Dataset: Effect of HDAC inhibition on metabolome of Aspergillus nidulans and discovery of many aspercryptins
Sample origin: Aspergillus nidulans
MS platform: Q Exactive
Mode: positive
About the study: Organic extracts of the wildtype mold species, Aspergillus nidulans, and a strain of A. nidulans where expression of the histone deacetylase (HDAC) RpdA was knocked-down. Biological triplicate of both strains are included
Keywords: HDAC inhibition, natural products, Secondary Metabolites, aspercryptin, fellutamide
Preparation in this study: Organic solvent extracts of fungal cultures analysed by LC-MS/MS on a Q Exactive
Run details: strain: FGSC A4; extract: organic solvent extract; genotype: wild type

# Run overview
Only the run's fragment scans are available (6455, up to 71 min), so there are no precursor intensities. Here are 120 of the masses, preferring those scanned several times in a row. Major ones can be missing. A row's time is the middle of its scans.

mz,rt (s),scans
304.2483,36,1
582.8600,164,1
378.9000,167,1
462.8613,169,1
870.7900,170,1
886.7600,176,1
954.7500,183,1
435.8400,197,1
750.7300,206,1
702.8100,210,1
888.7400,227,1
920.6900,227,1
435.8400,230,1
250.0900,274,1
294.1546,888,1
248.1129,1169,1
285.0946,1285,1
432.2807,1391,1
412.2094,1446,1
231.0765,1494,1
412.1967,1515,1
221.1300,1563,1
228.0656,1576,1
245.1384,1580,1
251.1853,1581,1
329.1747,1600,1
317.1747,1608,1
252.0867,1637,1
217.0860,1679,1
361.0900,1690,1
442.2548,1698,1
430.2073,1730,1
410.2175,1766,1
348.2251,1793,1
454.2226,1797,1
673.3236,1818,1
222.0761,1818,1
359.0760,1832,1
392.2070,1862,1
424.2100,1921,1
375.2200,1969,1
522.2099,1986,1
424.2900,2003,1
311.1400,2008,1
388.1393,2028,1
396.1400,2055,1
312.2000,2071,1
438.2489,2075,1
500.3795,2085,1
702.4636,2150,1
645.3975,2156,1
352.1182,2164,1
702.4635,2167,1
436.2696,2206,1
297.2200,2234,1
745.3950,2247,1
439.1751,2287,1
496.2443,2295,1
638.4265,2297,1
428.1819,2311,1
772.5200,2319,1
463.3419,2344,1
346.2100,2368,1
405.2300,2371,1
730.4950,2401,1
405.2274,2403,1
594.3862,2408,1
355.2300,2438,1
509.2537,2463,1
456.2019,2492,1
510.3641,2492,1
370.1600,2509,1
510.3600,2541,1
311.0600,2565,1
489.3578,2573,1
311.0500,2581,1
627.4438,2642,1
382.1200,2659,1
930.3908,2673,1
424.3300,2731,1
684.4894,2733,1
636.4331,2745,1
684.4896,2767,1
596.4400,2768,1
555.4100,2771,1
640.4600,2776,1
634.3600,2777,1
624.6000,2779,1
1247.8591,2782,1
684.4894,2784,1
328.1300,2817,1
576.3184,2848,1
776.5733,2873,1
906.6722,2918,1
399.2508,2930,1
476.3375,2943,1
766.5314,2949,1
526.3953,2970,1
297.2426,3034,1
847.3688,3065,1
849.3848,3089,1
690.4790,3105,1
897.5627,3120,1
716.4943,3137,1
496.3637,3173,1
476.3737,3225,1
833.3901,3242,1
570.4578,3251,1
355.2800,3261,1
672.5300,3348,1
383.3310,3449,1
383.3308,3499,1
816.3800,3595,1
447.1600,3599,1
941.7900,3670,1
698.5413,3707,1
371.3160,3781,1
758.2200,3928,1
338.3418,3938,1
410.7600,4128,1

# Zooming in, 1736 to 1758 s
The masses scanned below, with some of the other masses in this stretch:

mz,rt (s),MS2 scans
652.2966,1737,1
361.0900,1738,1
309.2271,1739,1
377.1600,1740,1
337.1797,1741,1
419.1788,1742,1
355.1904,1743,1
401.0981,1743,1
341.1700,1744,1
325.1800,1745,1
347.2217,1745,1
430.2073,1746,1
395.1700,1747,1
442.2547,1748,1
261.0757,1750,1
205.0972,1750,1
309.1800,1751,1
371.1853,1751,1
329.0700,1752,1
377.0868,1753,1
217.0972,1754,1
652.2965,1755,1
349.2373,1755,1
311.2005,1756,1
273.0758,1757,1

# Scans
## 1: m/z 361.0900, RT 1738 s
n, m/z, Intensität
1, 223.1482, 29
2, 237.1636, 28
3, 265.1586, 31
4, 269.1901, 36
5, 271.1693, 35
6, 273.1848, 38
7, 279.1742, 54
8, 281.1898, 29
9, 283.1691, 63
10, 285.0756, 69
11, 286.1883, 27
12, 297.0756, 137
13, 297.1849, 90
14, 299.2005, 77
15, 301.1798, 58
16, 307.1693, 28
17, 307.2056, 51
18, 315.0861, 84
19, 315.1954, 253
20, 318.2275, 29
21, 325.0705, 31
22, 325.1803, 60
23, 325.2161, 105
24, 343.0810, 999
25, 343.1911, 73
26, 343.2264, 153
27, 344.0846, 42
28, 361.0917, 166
C18H17O8+; most likely C18H16O8 as [M+H]+. No structure assigned. Confidence 0.94.
Structure candidates for C18H16O8 [M+H]+, most likely first: versiconol, O=C1c2cc(O)cc(O)c2C(=O)c2c1cc(O)c(C(CO)CCO)c2O, p=0.13; Cc1cc(O)c(C=O)c2c1COc1c(CO)c(O)c3c(c1O2)C(O)OC3, p=0.08; other, p=0.79
Annotated peaks: 285.0756 C16H13O5+ (C2H4O3 lost); 297.0756 C17H13O5+ (CH2O2 + H2O lost); 315.0861 C17H15O6+ (CH2O2 lost); 343.0810 C18H15O7+ (H2O lost); 361.0917 precursor

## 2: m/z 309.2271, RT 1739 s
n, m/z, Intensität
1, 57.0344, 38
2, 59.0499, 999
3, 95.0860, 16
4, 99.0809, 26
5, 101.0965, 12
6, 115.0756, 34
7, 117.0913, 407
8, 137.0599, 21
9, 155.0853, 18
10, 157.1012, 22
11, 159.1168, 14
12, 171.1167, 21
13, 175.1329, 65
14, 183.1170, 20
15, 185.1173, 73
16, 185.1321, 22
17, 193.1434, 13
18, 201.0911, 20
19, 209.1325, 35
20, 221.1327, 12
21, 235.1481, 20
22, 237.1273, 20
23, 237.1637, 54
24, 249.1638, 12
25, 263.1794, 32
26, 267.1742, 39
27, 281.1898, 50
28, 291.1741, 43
The ion is C15H33O6+. Confidence 1.00. Class: Organooxygen compounds.
Annotated peaks: 59.0499 C3H7O+; 117.0913 C6H13O2+; 175.1329 C9H19O3+

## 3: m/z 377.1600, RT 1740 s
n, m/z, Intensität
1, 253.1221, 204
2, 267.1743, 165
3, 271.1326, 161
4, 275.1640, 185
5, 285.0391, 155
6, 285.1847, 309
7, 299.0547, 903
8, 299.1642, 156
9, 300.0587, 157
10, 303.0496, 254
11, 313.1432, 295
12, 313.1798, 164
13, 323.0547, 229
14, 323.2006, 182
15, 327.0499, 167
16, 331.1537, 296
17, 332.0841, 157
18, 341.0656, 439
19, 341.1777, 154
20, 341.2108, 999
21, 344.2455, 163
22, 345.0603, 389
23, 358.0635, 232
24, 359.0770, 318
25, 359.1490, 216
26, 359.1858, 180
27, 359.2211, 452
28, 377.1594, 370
The ion is C20H25O7+. Much of the strong signal is not assigned to this ion.

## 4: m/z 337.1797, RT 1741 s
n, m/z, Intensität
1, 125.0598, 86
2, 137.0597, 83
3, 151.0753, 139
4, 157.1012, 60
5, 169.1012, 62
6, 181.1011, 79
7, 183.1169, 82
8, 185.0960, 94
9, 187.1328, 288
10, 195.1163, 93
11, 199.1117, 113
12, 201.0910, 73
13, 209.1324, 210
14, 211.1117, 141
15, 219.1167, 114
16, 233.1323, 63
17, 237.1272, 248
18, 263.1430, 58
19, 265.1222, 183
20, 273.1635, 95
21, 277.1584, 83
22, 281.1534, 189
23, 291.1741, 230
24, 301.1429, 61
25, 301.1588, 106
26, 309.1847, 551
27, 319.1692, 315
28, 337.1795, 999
The ion is C22H25O3+. Confidence 0.99.
Annotated peaks: 125.0598 C7H9O2+; 137.0597 C8H9O2+; 151.0753 C9H11O2+; 157.1012 C12H13+; 169.1012 C13H13+; 181.1011 C14H13+; 183.1169 C14H15+; 185.0960 C13H13O+; 187.1328 C10H19O3+; 199.1117 C14H15O+; 201.0910 C13H13O2+; 209.1324 C16H17+; 211.1117 C15H15O+; 219.1167 C17H15+; 233.1323 C18H17+; 237.1272 C17H17O+; 263.1430 C19H19O+ (C3H6O2 lost); 265.1222 C18H17O2+ (C4H8O lost); 273.1635 C21H21+ (CH2O2 + H2O lost); 277.1584 C20H21O+ (C2H4O2 lost); 281.1534 C19H21O2+ (C3H4O lost); 291.1741 C21H23O+ (CH2O2 lost); 301.1588 C22H21O+ (2 H2O lost); 309.1847 C21H25O2+ (CO lost); 319.1692 C22H23O2+ (H2O lost); 337.1795 precursor

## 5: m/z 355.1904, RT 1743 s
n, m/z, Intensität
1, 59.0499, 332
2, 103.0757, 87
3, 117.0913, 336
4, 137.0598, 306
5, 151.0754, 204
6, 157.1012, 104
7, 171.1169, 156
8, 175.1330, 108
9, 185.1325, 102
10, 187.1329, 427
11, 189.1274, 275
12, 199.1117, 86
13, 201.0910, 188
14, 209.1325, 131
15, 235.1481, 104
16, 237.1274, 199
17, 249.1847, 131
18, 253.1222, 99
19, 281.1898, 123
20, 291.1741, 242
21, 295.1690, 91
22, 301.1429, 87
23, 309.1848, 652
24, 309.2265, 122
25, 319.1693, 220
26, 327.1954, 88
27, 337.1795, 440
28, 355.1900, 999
The ion is C22H27O4+. Confidence 1.00.
Annotated peaks: 59.0499 C3H7O+; 103.0757 C5H11O2+; 117.0913 C6H13O2+; 137.0598 C8H9O2+; 151.0754 C9H11O2+; 157.1012 C12H13+; 171.1169 C13H15+; 175.1330 C9H19O3+; 185.1325 C14H17+; 187.1329 C10H19O3+; 189.1274 C13H17O+; 199.1117 C14H15O+; 201.0910 C13H13O2+; 209.1325 C16H17+; 235.1481 C18H19+; 237.1274 C17H17O+; 253.1222 C17H17O2+; 281.1898 C20H25O+ (C2H2O3 lost); 291.1741 C21H23O+ (CH2O2 + H2O lost); 295.1690 C20H23O2+ (C2H4O2 lost); 301.1429 C18H21O4+ (C4H6 lost); 309.1848 C21H25O2+ (CH2O2 lost); 319.1693 C22H23O2+ (2 H2O lost); 327.1954 C21H27O3+ (CO lost); 337.1795 C22H25O3+ (H2O lost); 355.1900 precursor

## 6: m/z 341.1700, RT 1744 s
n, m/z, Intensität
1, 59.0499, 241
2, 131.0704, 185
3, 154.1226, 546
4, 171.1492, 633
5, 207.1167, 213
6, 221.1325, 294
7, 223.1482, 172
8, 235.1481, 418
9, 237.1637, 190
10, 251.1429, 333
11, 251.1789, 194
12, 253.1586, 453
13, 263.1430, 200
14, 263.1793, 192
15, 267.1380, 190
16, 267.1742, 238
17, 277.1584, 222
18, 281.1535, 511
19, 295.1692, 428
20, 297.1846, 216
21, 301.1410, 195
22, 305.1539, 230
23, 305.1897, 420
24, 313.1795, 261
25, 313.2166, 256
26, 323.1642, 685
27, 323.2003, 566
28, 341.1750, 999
Small ions: 59.0499 C3H7O+.

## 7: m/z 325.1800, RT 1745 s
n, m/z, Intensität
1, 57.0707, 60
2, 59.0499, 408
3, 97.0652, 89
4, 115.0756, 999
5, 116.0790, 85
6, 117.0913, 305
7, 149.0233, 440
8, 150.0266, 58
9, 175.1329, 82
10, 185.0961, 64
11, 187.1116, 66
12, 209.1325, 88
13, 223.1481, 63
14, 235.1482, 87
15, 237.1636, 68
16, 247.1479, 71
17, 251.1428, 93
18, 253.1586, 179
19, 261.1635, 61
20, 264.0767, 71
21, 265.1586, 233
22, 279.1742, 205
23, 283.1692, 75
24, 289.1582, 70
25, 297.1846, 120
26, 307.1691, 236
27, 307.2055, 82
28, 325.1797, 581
The ion is C21H25O3+. Confidence 0.99.
Annotated peaks: 57.0707 C4H9+; 59.0499 C3H7O+; 97.0652 C6H9O+; 115.0756 C6H11O2+; 117.0913 C6H13O2+; 149.0233 C8H5O3+; 175.1329 C9H19O3+; 185.0961 C13H13O+; 187.1116 C13H15O+; 209.1325 C16H17+; 223.1481 C17H19+; 235.1482 C18H19+ (C3H6O3 lost); 237.1636 C18H21+ (C3H4O3 lost); 247.1479 C19H19+ (C2H6O3 lost); 251.1428 C18H19O+ (C3H6O2 lost); 253.1586 C18H21O+ (C3H4O2 lost); 261.1635 C20H21+ (CH2O2 + H2O lost); 265.1586 C19H21O+ (C2H4O2 lost); 279.1742 C20H23O+ (CH2O2 lost); 283.1692 C19H23O2+ (C2H2O lost); 289.1582 C21H21O+ (2 H2O lost); 297.1846 C20H25O2+ (CO lost); 307.1691 C21H23O2+ (H2O lost); 325.1797 precursor

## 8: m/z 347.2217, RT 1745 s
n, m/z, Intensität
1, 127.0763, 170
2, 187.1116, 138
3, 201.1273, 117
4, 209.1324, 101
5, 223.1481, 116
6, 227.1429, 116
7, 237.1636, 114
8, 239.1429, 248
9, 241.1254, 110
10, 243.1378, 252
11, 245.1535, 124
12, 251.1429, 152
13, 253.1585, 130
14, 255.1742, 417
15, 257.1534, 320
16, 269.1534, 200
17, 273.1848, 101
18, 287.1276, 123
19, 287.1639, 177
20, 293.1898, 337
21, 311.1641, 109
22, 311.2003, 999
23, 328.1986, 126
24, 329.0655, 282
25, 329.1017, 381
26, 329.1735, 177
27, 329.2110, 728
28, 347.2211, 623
The ion is C21H31O4+. Confidence 1.00.
Structure candidates for C21H30O4 [M+H]+, most likely first: Corticosterone, CC12CCC(=O)C=C1CCC1C2C(O)CC2(C)C(C(=O)CO)CCC12, p=0.23; CC#CCCC(O)C=CC1C(O)CC2CC(=CCCCC(=O)O)CC21, p=0.06; 13,14-dehydro-15-cyclohexyl Carbaprostacyclin, O=C(O)CCCC=C1CC2CC(O)C(C#CC3(O)CCCCC3)C2C1, p=0.04; 6beta,11alpha-Dihydroxyprogesterone, CC(=O)C1CCC2C3CC(O)C4=CC(=O)CCC4(C)C3C(O)CC12C, p=0.04; other, p=0.63
Annotated peaks: 127.0763 C7H11O2+; 187.1116 C13H15O+; 201.1273 C14H17O+; 227.1429 C16H19O+; 237.1636 C18H21+; 243.1378 C16H19O2+; 245.1535 C16H21O2+; 251.1429 C18H19O+; 253.1585 C18H21O+; 255.1742 C18H23O+ (C3H8O3 lost); 257.1534 C17H21O2+ (C4H10O2 lost); 269.1534 C18H21O2+; 273.1848 C18H25O2+ (C3H6O2 lost); 287.1639 C18H23O3+ (C3H8O lost); 293.1898 C21H25O+ (3 H2O lost); 311.2003 C21H27O2+ (2 H2O lost); 329.2110 C21H29O3+ (H2O lost); 347.2211 precursor

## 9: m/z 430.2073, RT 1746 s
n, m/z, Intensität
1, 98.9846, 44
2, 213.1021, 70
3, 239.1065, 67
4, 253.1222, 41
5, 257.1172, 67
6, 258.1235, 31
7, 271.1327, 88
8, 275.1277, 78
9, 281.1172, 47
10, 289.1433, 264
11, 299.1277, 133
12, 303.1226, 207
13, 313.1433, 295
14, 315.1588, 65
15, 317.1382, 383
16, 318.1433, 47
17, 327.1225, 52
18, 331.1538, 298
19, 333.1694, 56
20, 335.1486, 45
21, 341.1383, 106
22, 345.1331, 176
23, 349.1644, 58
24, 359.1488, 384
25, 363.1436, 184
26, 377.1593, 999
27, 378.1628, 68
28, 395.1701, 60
C20H32NO9+; most likely C20H28O9 as [M+NH4]+. No structure assigned. Confidence 0.99.
Annotated peaks: 253.1222 C17H17O2+; 271.1327 C17H19O3+; 281.1172 C18H17O3+; 289.1433 C17H21O4+; 299.1277 C18H19O4+; 303.1226 C17H19O5+; 313.1433 C19H21O4+; 315.1588 C19H23O4+; 317.1382 C18H21O5+; 327.1225 C19H19O5+; 331.1538 C19H23O5+; 333.1694 C19H25O5+; 335.1486 C18H23O6+; 341.1383 C20H21O5+; 345.1331 C19H21O6+; 349.1644 C19H25O6+; 359.1488 C20H23O6+; 363.1436 C19H23O7+; 377.1593 C20H25O7+ (2 H2O + NH3 lost); 395.1701 C20H27O8+ (H2O + NH3 lost)

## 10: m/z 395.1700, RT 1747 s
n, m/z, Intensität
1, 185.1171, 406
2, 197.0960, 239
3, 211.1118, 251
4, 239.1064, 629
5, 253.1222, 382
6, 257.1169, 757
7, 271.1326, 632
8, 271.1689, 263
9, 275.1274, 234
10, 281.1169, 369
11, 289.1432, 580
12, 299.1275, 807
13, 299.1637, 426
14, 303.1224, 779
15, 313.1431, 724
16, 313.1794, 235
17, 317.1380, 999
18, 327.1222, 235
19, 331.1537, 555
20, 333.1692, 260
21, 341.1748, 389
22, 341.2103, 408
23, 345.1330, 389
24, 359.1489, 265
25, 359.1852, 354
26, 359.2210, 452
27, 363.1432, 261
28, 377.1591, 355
Comes out with scan 9, and together they fit one molecule, C20H28O9, as [M+NH4]+ there and [M+H-H2O]+ here. So this ion is probably C20H27O8+.
Structure candidates for C20H26O8 [M+H]+, most likely first: C=C1CC2OC(=O)C(C)C2C(CC(=O)O)(C(=O)OC)C1CCC(C)=CC(=O)O, p=0.06; Penicichrysogene A, C=C1CC2OC(=O)C(C)C2C(CC(=O)O)(C(=O)O)C1CCC(C)=CC(=O)OC, p=0.05; COC(=O)C(C)C1OC(=O)C=C2C1C(O)C1OC(=O)C3(C)CCC(O)C2(C)C13, p=0.03; other, p=0.86
Annotated peaks: 185.1171 C10H17O3+; 197.0960 C14H13O+; 211.1118 C15H15O+; 253.1222 C17H17O2+; 257.1169 C16H17O3+; 271.1326 C17H19O3+; 271.1689 C18H23O2+; 275.1274 C16H19O4+; 281.1169 C18H17O3+; 289.1432 C17H21O4+; 299.1275 C18H19O4+; 299.1637 C19H23O3+ (CH4O5 lost); 303.1224 C17H19O5+ (C3H8O3 lost); 313.1431 C19H21O4+; 317.1380 C18H21O5+ (C2H6O3 lost); 327.1222 C19H19O5+; 331.1537 C19H23O5+ (CH2O2 + H2O lost); 333.1692 C19H25O5+ (CH2O3 lost); 345.1330 C19H21O6+; 359.1489 C20H23O6+ (2 H2O lost); 363.1432 C19H23O7+ (CH4O lost); 377.1591 C20H25O7+ (H2O lost)

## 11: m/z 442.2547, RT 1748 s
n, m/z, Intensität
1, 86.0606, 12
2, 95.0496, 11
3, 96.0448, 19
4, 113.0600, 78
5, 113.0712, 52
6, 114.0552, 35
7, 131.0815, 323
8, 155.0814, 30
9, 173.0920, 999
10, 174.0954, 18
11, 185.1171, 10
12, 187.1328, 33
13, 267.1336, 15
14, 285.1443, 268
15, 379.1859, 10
Ranked ion formulas (unconfirmed): C21H36N3O7+ 0.58. If right, neutral C21H35N3O7, [M+H]+. If C21H36N3O7+: fragment formulas: 285.1443 C13H21N2O5+, 173.0920 C7H13N2O3+, 131.0815 C5H11N2O2+, 113.0712 C5H9N2O+, 113.0600 C6H9O2+.

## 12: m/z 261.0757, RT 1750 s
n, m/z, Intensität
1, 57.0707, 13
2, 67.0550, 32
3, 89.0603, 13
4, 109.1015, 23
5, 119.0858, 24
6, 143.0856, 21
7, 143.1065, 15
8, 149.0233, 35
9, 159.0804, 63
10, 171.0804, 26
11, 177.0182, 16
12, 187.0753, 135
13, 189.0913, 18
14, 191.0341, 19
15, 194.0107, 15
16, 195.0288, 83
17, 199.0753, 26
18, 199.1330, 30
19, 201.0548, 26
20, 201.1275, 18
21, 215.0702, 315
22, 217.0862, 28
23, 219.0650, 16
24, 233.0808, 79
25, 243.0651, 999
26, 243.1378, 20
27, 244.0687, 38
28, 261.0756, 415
C14H13O5+; most likely C14H12O5 as [M+H]+. No structure assigned. Confidence 0.91.
Structure candidates for C14H12O5 [M+H]+, most likely first: Gibellulin B, Cc1cc(O)c2c(c1)Oc1c(O)c(O)cc(C)c1O2, p=0.09; Gibellulin A, Cc1cc(O)c2c(c1)Oc1c(C)cc(O)c(O)c1O2, p=0.06; 4,8-dimethyldibenzo-p-dioxin-1,2,7-triol, Cc1cc2c(cc1O)Oc1c(C)cc(O)c(O)c1O2, p=0.05; 2,6,7-trihydroxy-9-methyl-2,9-dihydroxanthen-3-one, CC1C2=CC(O)C(=O)C=C2Oc2cc(O)c(O)cc21, p=0.05; CC1=C(c2c(O)cc(C)cc2O)C(O)=CC(=O)C1=O, p=0.04; other, p=0.71
Annotated peaks: 159.0804 C11H11O+; 187.0753 C12H11O2+ (C2H2O3 lost); 195.0288 C9H7O5+ (C5H6 lost); 215.0702 C13H11O3+ (CH2O2 lost); 233.0808 C13H13O4+ (CO lost); 243.0651 C14H11O4+ (H2O lost); 261.0756 precursor

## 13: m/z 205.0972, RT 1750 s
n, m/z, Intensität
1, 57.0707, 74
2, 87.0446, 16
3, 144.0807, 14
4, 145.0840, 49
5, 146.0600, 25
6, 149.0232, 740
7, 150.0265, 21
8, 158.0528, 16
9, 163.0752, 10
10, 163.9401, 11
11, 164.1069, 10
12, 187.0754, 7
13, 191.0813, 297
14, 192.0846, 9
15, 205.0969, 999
Best ion formula, uncertain: C11H13N2O2+.

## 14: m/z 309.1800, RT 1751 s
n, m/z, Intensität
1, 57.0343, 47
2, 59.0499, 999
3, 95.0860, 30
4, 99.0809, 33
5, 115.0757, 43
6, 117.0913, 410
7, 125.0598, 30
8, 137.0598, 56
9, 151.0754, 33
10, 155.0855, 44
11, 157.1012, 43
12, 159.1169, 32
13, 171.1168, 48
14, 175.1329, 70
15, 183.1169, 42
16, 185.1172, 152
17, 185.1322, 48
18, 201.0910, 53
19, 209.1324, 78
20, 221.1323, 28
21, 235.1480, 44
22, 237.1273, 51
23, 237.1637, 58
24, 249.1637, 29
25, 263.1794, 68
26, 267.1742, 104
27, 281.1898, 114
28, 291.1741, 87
Small ions: 117.0913 C6H13O2+, 59.0499 C3H7O+. Ranked ion formulas (unconfirmed): C16H25N2O4+ 0.13.

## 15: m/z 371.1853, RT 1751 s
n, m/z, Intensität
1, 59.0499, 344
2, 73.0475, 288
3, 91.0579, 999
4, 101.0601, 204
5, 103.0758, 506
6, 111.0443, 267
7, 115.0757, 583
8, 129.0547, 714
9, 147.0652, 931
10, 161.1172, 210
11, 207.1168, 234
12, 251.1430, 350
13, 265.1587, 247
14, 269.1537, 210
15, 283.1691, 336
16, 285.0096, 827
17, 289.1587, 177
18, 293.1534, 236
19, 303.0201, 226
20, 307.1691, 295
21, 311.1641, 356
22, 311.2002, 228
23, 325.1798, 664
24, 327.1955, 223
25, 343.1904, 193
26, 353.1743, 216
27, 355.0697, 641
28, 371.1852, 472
The ion is C22H27O5+. Confidence 0.99.
Annotated peaks: 59.0499 C3H7O+; 101.0601 C5H9O2+; 103.0758 C5H11O2+; 111.0443 C6H7O2+; 115.0757 C6H11O2+; 129.0547 C6H9O3+; 147.0652 C6H11O4+; 161.1172 C8H17O3+; 207.1168 C16H15+; 251.1430 C18H19O+; 265.1587 C19H21O+; 269.1537 C18H21O2+; 283.1691 C19H23O2+ (C3H4O3 lost); 289.1587 C21H21O+; 293.1534 C20H21O2+ (C2H6O3 lost); 307.1691 C21H23O2+ (CH2O2 + H2O lost); 311.1641 C20H23O3+ (C2H4O2 lost); 325.1798 C21H25O3+ (CH2O2 lost); 327.1955 C21H27O3+ (CO2 lost); 343.1904 C21H27O4+ (CO lost); 353.1743 C22H25O4+ (H2O lost); 371.1852 precursor

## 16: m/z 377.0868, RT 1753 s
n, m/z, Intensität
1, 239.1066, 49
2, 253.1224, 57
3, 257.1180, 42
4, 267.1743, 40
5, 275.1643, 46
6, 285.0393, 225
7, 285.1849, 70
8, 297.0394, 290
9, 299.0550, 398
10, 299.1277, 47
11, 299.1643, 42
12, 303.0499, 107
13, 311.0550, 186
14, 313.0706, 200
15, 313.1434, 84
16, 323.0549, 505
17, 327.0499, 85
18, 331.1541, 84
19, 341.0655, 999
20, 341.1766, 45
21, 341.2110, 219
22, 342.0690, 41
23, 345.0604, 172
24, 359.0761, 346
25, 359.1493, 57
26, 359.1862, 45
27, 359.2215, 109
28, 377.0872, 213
The ion is C18H17O9+. Confidence 1.00.
Annotated peaks: 285.0393 C15H9O6+ (C3H8O3 lost); 297.0394 C16H9O6+; 299.0550 C16H11O6+ (C2H6O3 lost); 303.0499 C15H11O7+ (C3H6O2 lost); 311.0550 C17H11O6+; 313.0706 C17H13O6+ (CH2O2 + H2O lost); 323.0549 C18H11O6+ (3 H2O lost); 327.0499 C17H11O7+; 341.0655 C18H13O7+ (2 H2O lost); 345.0604 C17H13O8+ (CH4O lost); 359.0761 C18H15O8+ (H2O lost); 377.0872 precursor

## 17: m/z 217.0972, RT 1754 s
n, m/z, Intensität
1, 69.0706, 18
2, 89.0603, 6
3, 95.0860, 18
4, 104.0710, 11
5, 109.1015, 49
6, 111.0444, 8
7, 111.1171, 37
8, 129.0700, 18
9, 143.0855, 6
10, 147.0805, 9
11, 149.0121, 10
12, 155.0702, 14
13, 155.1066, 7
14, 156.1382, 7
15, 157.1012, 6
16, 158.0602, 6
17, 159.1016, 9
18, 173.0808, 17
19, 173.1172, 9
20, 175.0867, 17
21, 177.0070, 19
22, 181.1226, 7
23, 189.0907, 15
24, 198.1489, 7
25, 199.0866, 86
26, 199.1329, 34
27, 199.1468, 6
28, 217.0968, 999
C12H13N2O2+; most likely C12H12N2O2 as [M+H]+. No structure assigned.

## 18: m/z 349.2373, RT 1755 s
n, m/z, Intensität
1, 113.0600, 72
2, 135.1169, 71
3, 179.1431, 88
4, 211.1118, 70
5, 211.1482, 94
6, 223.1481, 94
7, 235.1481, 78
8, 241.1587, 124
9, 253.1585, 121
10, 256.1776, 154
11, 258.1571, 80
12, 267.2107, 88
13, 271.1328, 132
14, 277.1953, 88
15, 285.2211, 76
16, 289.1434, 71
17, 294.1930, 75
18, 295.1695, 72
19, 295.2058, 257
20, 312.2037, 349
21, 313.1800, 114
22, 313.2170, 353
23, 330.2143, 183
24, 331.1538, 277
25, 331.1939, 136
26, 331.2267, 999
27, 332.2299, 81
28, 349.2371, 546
C21H33O4+; most likely C21H32O4 as [M+H]+. No structure assigned. Confidence 0.89. Class: Steroids and steroid derivatives.
Structure candidates for C21H32O4 [M+H]+, most likely first: Alfadolone, CC12CC(=O)C3C(CCC4CC(O)CCC43C)C1CCC2C(=O)CO, p=0.34; CC(=O)C1(O)CCC2C3CCC4CC(O)CCC4(C)C3C(=O)CC21C, p=0.24; 5beta-dihydrocorticosterone, CC12CC(O)C3C(CCC4CC(=O)CCC43C)C1CCC2C(=O)CO, p=0.05; other, p=0.37
Annotated peaks: 113.0600 C6H9O2+; 135.1169 C10H15+; 179.1431 C12H19O+; 235.1481 C18H19+; 253.1585 C18H21O+; 267.2107 C20H27+; 277.1953 C21H25+; 285.2211 C20H29O+ (CH2O2 + H2O lost); 295.2058 C21H27O+ (3 H2O lost); 313.2170 C21H29O2+ (2 H2O lost); 331.2267 C21H31O3+ (H2O lost); 349.2371 precursor

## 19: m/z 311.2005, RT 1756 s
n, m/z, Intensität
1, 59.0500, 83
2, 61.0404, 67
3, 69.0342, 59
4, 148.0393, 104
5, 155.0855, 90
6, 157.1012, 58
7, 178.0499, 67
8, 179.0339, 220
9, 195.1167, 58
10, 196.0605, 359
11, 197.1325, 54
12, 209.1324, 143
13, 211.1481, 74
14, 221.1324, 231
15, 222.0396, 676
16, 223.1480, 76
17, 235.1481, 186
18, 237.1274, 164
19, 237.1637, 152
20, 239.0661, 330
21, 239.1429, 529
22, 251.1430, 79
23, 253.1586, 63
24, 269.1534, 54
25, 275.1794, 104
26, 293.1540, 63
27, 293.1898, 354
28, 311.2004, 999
The ion is C21H27O2+. Confidence 0.98.
Annotated peaks: 59.0500 C3H7O+; 69.0342 C4H5O+; 155.0855 C12H11+; 157.1012 C12H13+; 195.1167 C15H15+; 197.1325 C15H17+; 209.1324 C16H17+; 211.1481 C16H19+; 221.1324 C17H17+ (C4H10O2 lost); 223.1480 C17H19+ (C4H8O2 lost); 235.1481 C18H19+ (C3H8O2 lost); 237.1274 C17H17O+ (C4H10O lost); 237.1637 C18H21+ (C3H6O2 lost); 239.1429 C17H19O+ (C4H8O lost); 251.1430 C18H19O+ (C3H8O lost); 253.1586 C18H21O+ (C3H6O lost); 269.1534 C18H21O2+ (C3H6 lost); 275.1794 C21H23+ (2 H2O lost); 293.1898 C21H25O+ (H2O lost); 311.2004 precursor

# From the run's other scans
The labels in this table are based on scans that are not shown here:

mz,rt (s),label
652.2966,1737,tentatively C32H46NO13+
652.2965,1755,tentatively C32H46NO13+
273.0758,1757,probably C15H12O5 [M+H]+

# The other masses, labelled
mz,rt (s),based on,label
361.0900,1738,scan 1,probably C18H16O8 [M+H]+
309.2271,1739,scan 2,C15H33O6+
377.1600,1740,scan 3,probably C20H25O7+ (the spectrum may be mixed)
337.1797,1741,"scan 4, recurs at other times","C22H25O3+ (perhaps background, or a peak's tail)"
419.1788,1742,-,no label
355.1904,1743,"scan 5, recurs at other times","C22H27O4+ (perhaps background, or a peak's tail)"
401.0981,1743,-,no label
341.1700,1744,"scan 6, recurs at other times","no label (perhaps background, or a peak's tail)"
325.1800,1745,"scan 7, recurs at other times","C21H25O3+ (perhaps background, or a peak's tail)"
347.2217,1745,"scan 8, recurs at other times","C21H31O4+ (perhaps background, or a peak's tail)"
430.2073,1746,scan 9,probably C20H28O9 [M+NH4]+
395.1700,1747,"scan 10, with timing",probably [M+H-H2O]+ of the molecule that gives 430.2073 (C20H28O9)
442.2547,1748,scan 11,no label
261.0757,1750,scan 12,probably C14H12O5 [M+H]+
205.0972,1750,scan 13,tentatively C11H13N2O2+
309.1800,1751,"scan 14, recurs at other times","no label (perhaps background, or a peak's tail)"
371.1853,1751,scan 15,C22H27O5+
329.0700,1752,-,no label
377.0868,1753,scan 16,C18H17O9+
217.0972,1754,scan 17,probably C12H12N2O2 [M+H]+
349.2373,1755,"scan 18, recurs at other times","probably C21H32O4 [M+H]+ (perhaps background, or a peak's tail)"
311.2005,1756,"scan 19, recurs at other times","C21H27O2+ (perhaps background, or a peak's tail)"

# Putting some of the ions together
- At 1746 s, 2 masses probably come from one molecule, C20H28O9: 430.2073 [M+NH4]+ and 395.1700 [M+H-H2O]+.